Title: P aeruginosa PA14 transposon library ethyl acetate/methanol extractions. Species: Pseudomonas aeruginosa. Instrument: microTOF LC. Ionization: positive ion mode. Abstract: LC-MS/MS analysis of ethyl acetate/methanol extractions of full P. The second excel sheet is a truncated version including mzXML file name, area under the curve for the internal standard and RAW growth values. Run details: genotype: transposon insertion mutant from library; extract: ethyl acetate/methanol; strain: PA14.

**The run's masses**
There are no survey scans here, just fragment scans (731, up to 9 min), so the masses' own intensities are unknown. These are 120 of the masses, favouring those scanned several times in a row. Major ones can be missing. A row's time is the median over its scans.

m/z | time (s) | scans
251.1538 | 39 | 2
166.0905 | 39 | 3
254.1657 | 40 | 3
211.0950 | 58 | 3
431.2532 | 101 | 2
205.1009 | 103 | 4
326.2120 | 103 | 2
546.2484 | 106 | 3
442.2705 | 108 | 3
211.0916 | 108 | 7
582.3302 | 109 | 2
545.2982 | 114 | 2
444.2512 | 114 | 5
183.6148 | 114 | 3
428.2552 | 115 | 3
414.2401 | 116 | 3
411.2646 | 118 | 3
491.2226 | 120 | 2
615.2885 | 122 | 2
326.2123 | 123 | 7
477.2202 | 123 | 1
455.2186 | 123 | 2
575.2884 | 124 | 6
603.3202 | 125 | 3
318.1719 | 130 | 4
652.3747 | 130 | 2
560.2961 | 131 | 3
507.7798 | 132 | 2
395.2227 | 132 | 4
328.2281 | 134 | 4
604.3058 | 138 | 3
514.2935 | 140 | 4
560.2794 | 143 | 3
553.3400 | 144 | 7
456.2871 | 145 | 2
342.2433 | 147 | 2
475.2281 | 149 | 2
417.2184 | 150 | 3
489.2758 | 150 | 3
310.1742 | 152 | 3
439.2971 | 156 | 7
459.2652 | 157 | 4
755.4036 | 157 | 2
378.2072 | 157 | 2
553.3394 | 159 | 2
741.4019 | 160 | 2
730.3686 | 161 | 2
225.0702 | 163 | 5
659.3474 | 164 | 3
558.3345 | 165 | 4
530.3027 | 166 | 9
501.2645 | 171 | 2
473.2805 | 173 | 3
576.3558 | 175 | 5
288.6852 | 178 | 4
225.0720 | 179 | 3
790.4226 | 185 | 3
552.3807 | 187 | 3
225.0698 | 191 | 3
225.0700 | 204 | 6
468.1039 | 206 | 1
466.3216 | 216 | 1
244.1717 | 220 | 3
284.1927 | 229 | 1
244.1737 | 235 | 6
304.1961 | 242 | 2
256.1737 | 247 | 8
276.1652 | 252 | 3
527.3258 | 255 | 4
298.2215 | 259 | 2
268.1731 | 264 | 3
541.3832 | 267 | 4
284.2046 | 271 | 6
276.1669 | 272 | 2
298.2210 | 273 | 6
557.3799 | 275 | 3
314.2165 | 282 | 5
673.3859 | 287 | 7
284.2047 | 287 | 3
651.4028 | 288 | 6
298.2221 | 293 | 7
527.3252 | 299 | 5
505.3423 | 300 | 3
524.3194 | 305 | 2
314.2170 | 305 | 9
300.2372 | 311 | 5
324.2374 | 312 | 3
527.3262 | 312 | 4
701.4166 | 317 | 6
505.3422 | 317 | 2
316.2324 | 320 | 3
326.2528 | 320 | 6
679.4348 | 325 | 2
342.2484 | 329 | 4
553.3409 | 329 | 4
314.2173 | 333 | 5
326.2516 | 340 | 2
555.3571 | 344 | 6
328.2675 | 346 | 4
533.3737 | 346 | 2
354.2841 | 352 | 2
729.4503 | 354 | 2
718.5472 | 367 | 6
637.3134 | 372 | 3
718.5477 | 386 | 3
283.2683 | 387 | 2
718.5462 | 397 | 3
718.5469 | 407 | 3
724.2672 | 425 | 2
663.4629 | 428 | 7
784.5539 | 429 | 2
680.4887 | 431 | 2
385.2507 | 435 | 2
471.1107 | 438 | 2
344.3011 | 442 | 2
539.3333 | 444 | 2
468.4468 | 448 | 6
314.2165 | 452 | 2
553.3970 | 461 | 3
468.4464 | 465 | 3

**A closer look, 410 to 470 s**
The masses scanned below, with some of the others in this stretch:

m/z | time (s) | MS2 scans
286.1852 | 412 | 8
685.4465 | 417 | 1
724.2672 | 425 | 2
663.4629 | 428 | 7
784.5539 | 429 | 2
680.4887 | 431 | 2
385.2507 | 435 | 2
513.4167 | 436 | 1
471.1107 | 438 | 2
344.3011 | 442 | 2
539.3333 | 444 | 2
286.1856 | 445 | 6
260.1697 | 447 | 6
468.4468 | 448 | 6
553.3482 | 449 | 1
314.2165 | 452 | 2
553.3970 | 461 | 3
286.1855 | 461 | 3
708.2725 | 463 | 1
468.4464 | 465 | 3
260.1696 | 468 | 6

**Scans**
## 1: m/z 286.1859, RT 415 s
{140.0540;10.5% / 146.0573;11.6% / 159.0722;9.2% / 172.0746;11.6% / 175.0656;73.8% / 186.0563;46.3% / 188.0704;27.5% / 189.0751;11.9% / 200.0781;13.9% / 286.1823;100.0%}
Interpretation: Likely calcium adduct ion: CaC17H28N+. This scan alone may not settle the call.

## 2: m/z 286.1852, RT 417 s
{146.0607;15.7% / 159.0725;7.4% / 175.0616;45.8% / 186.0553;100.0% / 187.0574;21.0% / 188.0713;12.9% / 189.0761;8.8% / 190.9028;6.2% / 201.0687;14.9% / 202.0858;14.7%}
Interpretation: Likely calcium adduct ion: CaC15H29NNa+. This scan alone may not settle the call.

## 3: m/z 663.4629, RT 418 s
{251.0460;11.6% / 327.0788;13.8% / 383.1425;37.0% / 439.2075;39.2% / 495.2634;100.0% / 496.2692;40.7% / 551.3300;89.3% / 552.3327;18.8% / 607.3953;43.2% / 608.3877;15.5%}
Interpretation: [M+H]+ of C42H63O4P, probably Tris(2,4-di-tert-butylphenyl)phosphate, CC(C)(C)c1ccc(OP(=O)(Oc2ccc(C(C)(C)C)cc2C(C)(C)C)Oc2ccc(C(C)(C)C)cc2C(C)(C)C)c(C(C)(C)C)c1. Class: Organic phosphoric acids and derivatives.
Possible structures for C42H63O4P [M+H]+ (probability):
Tris(2,4-di-tert-butylphenyl)phosphate, CC(C)(C)c1ccc(OP(=O)(Oc2ccc(C(C)(C)C)cc2C(C)(C)C)Oc2ccc(C(C)(C)C)cc2C(C)(C)C)c(C(C)(C)C)c1 (83%)
not listed (17%)
Peak assignments:
251.0460 C12H12O4P+
383.1425 C22H24O4P+
439.2075 C26H32O4P+
495.2634 C30H40O4P+
551.3300 C34H48O4P+
607.3953 C38H56O4P+

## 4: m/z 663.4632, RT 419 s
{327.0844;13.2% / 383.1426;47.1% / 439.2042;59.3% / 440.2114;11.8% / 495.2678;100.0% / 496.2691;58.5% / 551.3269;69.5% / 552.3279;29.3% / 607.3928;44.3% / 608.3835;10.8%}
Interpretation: [M+H]+ of C42H63O4P, probably Tris(2,4-di-tert-butylphenyl)phosphate, CC(C)(C)c1ccc(OP(=O)(Oc2ccc(C(C)(C)C)cc2C(C)(C)C)Oc2ccc(C(C)(C)C)cc2C(C)(C)C)c(C(C)(C)C)c1. Class: Organic phosphoric acids and derivatives.
Possible structures for C42H63O4P [M+H]+ (probability):
Tris(2,4-di-tert-butylphenyl)phosphate, CC(C)(C)c1ccc(OP(=O)(Oc2ccc(C(C)(C)C)cc2C(C)(C)C)Oc2ccc(C(C)(C)C)cc2C(C)(C)C)c(C(C)(C)C)c1 (82%)
not listed (18%)
Peak assignments:
383.1426 C22H24O4P+
439.2042 C26H32O4P+
495.2678 C30H40O4P+
551.3269 C34H48O4P+
607.3928 C38H56O4P+

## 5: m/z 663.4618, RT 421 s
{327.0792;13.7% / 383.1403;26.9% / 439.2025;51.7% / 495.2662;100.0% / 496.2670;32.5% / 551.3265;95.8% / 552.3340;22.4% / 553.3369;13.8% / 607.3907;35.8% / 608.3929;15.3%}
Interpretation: [M+H]+ of C42H63O4P, probably Tris(2,4-di-tert-butylphenyl)phosphate, CC(C)(C)c1ccc(OP(=O)(Oc2ccc(C(C)(C)C)cc2C(C)(C)C)Oc2ccc(C(C)(C)C)cc2C(C)(C)C)c(C(C)(C)C)c1.
Possible structures for C42H63O4P [M+H]+ (probability):
Tris(2,4-di-tert-butylphenyl)phosphate, CC(C)(C)c1ccc(OP(=O)(Oc2ccc(C(C)(C)C)cc2C(C)(C)C)Oc2ccc(C(C)(C)C)cc2C(C)(C)C)c(C(C)(C)C)c1 (83%)
not listed (17%)
Peak assignments:
383.1403 C22H24O4P+
439.2025 C26H32O4P+
495.2662 C30H40O4P+
551.3265 C34H48O4P+
607.3907 C38H56O4P+

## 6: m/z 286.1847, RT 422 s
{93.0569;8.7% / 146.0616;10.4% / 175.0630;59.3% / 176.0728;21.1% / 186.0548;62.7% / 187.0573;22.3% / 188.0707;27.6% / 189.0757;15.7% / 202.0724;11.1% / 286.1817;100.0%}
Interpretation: Likely calcium adduct ion: CaC15H29NNa+.

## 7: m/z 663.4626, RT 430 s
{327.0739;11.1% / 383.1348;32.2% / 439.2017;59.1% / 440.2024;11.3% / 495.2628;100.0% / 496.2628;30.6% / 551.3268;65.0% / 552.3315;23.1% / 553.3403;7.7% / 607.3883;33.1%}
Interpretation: [M+H]+ of C42H63O4P, probably Tris(2,4-di-tert-butylphenyl)phosphate, CC(C)(C)c1ccc(OP(=O)(Oc2ccc(C(C)(C)C)cc2C(C)(C)C)Oc2ccc(C(C)(C)C)cc2C(C)(C)C)c(C(C)(C)C)c1.
Possible structures for C42H63O4P [M+H]+ (probability):
Tris(2,4-di-tert-butylphenyl)phosphate, CC(C)(C)c1ccc(OP(=O)(Oc2ccc(C(C)(C)C)cc2C(C)(C)C)Oc2ccc(C(C)(C)C)cc2C(C)(C)C)c(C(C)(C)C)c1 (84%)
not listed (16%)
Peak assignments:
439.2017 C26H32O4P+
495.2628 C30H40O4P+
551.3268 C34H48O4P+
553.3403 C34H50O4P+
607.3883 C38H56O4P+

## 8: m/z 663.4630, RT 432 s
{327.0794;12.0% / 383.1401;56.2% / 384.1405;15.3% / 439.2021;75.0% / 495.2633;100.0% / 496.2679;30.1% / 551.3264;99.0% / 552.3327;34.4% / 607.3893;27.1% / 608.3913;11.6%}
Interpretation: Best ion formula, uncertain: C42H64O4P+. This scan alone may not settle the call.
Possible structures for C42H63O4P [M+H]+ (probability):
Tris(2,4-di-tert-butylphenyl)phosphate, CC(C)(C)c1ccc(OP(=O)(Oc2ccc(C(C)(C)C)cc2C(C)(C)C)Oc2ccc(C(C)(C)C)cc2C(C)(C)C)c(C(C)(C)C)c1 (37%)
tris(2,6-ditert-butylphenyl) phosphate, CC(C)(C)c1cccc(C(C)(C)C)c1OP(=O)(Oc1c(C(C)(C)C)cccc1C(C)(C)C)Oc1c(C(C)(C)C)cccc1C(C)(C)C (5%)
not listed (58%)
Peak assignments:
383.1401 C22H24O4P+
439.2021 C26H32O4P+
495.2633 C30H40O4P+
551.3264 C34H48O4P+
607.3893 C38H56O4P+

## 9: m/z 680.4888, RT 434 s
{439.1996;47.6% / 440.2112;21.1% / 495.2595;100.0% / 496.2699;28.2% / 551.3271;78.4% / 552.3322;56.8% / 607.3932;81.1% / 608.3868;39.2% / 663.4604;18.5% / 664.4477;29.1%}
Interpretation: This mass peaks at the same time as that of scan 3, and together they fit one molecule, C42H63O4P, as [M+H]+ there and [M+NH4]+ here. That would make the ion C42H67NO4P+.
Peak assignments:
439.1996 C26H32O4P+
551.3271 C34H48O4P+
607.3932 C38H56O4P+
608.3868 C37H55NO4P+
663.4604 C42H64O4P+
664.4477 C41H63NO4P+

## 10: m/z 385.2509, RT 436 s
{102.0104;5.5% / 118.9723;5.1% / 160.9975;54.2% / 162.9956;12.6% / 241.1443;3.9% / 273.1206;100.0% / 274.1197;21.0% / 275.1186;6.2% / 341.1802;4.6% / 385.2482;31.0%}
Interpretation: Best ion formula, uncertain: C19H37N4S2+. This scan alone may not settle the call.
Possible structures for C19H36N4S2 [M+H]+ (probability):
6-(dioctylamino)-1H-1,3,5-triazine-2,4-dithione, CCCCCCCCN(CCCCCCCC)c1nc(=S)[nH]c(=S)[nH]1 (11%)
4,6-bis(octylsulfanyl)-1,3,5-triazin-2-amine, CCCCCCCCSc1nc(N)nc(SCCCCCCCC)n1 (5%)
6-[bis(2-ethylhexyl)amino]-1H-1,3,5-triazine-2,4-dithione, CCCCC(CC)CN(CC(CC)CCCC)c1nc(=S)[nH]c(=S)[nH]1 (4%)
not listed (80%)
Peak assignments:
118.9723 C2H3N2S2+
273.1206 C11H21N4S2+
341.1802 C16H29N4S2+
385.2482 C19H37N4S2+ precursor

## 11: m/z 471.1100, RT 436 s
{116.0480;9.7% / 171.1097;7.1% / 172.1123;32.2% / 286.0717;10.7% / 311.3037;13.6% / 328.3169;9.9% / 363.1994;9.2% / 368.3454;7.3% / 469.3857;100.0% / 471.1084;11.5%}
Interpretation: Best ion formula, uncertain: C26H16N4NaO4+. Another ion of the same compound would help confirm this. Some main peaks are unassigned, so the spectrum may be mixed.

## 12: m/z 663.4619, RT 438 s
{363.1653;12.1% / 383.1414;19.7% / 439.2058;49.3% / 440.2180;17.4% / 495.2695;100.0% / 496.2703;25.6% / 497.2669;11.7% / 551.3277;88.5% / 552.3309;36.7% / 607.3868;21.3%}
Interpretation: [M+H]+ of C42H63O4P, probably Tris(2,4-di-tert-butylphenyl)phosphate, CC(C)(C)c1ccc(OP(=O)(Oc2ccc(C(C)(C)C)cc2C(C)(C)C)Oc2ccc(C(C)(C)C)cc2C(C)(C)C)c(C(C)(C)C)c1.
Possible structures for C42H63O4P [M+H]+ (probability):
Tris(2,4-di-tert-butylphenyl)phosphate, CC(C)(C)c1ccc(OP(=O)(Oc2ccc(C(C)(C)C)cc2C(C)(C)C)Oc2ccc(C(C)(C)C)cc2C(C)(C)C)c(C(C)(C)C)c1 (82%)
not listed (18%)
Peak assignments:
383.1414 C22H24O4P+
439.2058 C26H32O4P+
495.2695 C30H40O4P+
551.3277 C34H48O4P+
607.3868 C38H56O4P+

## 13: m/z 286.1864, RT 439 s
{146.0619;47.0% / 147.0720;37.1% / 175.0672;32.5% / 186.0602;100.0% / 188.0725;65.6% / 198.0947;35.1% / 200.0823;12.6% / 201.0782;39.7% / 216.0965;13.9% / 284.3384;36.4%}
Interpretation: Likely calcium adduct ion: CaC17H28N+. This scan alone may not settle the call.

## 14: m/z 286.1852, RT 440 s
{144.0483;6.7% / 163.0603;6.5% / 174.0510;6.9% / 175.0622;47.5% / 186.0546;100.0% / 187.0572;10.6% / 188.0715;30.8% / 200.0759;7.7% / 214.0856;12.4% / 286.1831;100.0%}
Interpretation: Likely calcium adduct ion: CaC15H29NNa+.

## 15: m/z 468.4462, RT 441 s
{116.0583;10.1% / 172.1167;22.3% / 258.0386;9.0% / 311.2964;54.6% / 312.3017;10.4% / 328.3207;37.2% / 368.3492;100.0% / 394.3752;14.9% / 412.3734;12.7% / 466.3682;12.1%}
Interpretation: [M+H]+ of C29H57NO3; a weak lead is CCCCCCCCCCCCCCCCCC(=O)OCCN1C(C)(C)CC(O)CC1(C)C or something close to it.
Peak assignments:
311.2964 C20H39O2+
328.3207 C20H42NO2+
368.3492 C23H46NO2+

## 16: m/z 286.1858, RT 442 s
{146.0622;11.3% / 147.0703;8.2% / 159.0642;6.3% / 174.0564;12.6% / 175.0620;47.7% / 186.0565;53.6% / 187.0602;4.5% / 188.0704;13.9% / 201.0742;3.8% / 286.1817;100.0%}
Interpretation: Likely calcium adduct ion: CaC15H29NNa+.

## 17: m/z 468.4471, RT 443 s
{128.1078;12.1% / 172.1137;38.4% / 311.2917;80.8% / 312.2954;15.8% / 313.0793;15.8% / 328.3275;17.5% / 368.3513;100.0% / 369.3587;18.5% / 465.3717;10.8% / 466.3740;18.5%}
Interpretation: [M+H]+ of C29H57NO3; a weak lead is CCCCCCCCCCCCCCCCCC(=O)OCCN1C(C)(C)CC(O)CC1(C)C or something close to it. This scan alone may not settle the call.
Peak assignments:
128.1078 C7H14NO+
311.2917 C20H39O2+
368.3513 C23H46NO2+

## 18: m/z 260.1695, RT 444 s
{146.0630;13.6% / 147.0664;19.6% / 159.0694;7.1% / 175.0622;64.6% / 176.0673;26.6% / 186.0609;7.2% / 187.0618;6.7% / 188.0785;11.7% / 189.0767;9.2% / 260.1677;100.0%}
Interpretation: Likely calcium adduct ion: CaC15H26N+. This scan alone may not settle the call.

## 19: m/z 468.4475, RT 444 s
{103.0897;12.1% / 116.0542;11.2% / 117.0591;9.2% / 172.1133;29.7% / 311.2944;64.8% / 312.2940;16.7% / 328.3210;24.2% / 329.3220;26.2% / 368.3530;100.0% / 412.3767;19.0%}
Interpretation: [M+H]+ of C29H57NO3; a weak lead is CCCCCCCCCCCCCCCCCC(=O)OCCN1C(C)(C)CC(O)CC1(C)C or something close to it. This scan alone may not settle the call.
Peak assignments:
311.2944 C20H39O2+
328.3210 C20H42NO2+
368.3530 C23H46NO2+
412.3767 C25H50NO3+

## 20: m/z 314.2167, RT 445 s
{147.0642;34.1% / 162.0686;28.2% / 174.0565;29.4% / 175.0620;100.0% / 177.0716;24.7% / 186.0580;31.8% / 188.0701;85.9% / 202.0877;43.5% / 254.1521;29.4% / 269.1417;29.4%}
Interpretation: Likely metal adduct ion. This scan alone may not settle the call.

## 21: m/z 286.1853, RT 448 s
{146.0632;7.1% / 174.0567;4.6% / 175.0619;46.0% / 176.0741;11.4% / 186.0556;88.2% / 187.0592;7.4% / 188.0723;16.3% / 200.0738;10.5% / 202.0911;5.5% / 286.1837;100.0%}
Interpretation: Likely calcium adduct ion: CaC15H29NNa+.

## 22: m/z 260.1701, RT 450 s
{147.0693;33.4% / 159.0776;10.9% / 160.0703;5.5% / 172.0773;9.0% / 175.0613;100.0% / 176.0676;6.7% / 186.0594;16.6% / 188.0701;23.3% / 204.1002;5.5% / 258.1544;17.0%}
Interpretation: Likely calcium adduct ion: CaC15H26N+. This scan alone may not settle the call.

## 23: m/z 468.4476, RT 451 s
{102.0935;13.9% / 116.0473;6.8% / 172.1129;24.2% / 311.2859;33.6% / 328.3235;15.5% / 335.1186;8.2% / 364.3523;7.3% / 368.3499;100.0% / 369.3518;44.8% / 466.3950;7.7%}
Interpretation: Best ion formula, uncertain: C29H58NO3+. This scan alone may not settle the call.
Peak assignments:
328.3235 C20H42NO2+
368.3499 C23H46NO2+

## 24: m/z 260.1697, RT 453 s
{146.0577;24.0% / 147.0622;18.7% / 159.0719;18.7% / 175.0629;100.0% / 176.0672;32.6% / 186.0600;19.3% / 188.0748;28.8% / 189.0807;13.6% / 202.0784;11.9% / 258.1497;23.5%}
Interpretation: Likely calcium adduct ion: CaC15H26N+. This scan alone may not settle the call.

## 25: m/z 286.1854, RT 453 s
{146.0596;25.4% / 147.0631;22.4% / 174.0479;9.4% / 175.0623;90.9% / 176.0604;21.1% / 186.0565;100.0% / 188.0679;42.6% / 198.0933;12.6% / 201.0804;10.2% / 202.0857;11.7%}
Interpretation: Likely calcium adduct ion: CaC15H29NNa+.

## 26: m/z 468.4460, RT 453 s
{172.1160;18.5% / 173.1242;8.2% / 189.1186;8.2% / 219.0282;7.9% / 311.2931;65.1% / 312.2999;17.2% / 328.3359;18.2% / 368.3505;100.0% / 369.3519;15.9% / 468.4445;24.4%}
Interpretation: [M+H]+ of C29H57NO3; a weak lead is CCCCCCCCCCCCCCCCCC(=O)OCCN1C(C)(C)CC(O)CC1(C)C or something close to it. This scan alone may not settle the call.
Peak assignments:
311.2931 C20H39O2+
368.3505 C23H46NO2+
468.4445 C29H58NO3+ precursor

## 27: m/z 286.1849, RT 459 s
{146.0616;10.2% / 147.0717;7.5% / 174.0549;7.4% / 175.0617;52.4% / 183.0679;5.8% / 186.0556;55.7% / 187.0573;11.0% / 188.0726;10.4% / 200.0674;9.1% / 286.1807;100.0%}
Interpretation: Likely calcium adduct ion: CaC17H28N+.

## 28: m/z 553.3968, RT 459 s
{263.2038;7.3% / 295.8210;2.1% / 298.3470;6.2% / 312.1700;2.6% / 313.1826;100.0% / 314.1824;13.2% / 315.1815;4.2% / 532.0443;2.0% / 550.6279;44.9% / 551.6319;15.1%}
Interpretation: Best ion formula, uncertain: C30H58NaO5S+. This scan alone may not settle the call.
Possible structures for C30H58O5S [M+Na]+ (probability):
Didodecyl 3,3'-sulphinylbispropionate, CCCCCCCCCCCCOC(=O)CC[S+]([O-])CCC(=O)OCCCCCCCCCCCC (24%)
not listed (76%)
Peak assignments:
263.2038 C14H31O2S+

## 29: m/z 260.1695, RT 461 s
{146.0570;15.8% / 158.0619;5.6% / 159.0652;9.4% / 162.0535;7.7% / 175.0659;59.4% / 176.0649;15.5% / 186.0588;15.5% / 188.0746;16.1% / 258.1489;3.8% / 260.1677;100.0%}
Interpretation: Likely calcium adduct ion: CaC15H26N+. This scan alone may not settle the call.

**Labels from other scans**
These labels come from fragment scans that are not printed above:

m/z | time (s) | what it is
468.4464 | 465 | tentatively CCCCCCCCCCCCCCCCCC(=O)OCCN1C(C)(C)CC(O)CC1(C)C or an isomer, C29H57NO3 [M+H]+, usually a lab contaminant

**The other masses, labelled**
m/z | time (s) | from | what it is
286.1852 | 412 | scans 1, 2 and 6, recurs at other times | probably a calcium adduct ion (perhaps background, or a peak's tail)
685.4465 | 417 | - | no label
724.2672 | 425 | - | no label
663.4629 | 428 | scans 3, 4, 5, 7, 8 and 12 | likely Tris(2,4-di-tert-butylphenyl)phosphate, C42H63O4P [M+H]+, usually a lab contaminant
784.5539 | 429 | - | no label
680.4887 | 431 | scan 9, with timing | probably [M+NH4]+ of the molecule that gives 663.4629 (likely Tris(2,4-di-tert-butylphenyl)phosphate), usually a lab contaminant
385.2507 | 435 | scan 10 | tentatively C19H37N4S2+
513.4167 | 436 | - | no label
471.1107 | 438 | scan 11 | tentatively C26H16N4NaO4+ (the spectrum may be mixed)
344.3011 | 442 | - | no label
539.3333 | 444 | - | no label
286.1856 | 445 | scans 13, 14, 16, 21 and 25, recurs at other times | probably a calcium adduct ion (perhaps background, or a peak's tail)
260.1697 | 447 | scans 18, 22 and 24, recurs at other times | probably a calcium adduct ion (perhaps background, or a peak's tail)
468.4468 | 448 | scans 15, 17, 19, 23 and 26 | tentatively CCCCCCCCCCCCCCCCCC(=O)OCCN1C(C)(C)CC(O)CC1(C)C or an isomer, C29H57NO3 [M+H]+, usually a lab contaminant
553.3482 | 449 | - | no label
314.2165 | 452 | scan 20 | probably a metal adduct ion
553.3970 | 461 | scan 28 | tentatively C30H58NaO5S+
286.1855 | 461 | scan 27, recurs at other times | probably a calcium adduct ion (perhaps background, or a peak's tail)
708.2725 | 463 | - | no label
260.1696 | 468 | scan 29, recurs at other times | probably a calcium adduct ion (perhaps background, or a peak's tail)

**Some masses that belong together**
- At 428 s, 2 masses probably come from one molecule, likely Tris(2,4-di-tert-butylphenyl)phosphate (C42H63O4P), usually a lab contaminant: 663.4629 [M+H]+ and 680.4887 [M+NH4]+.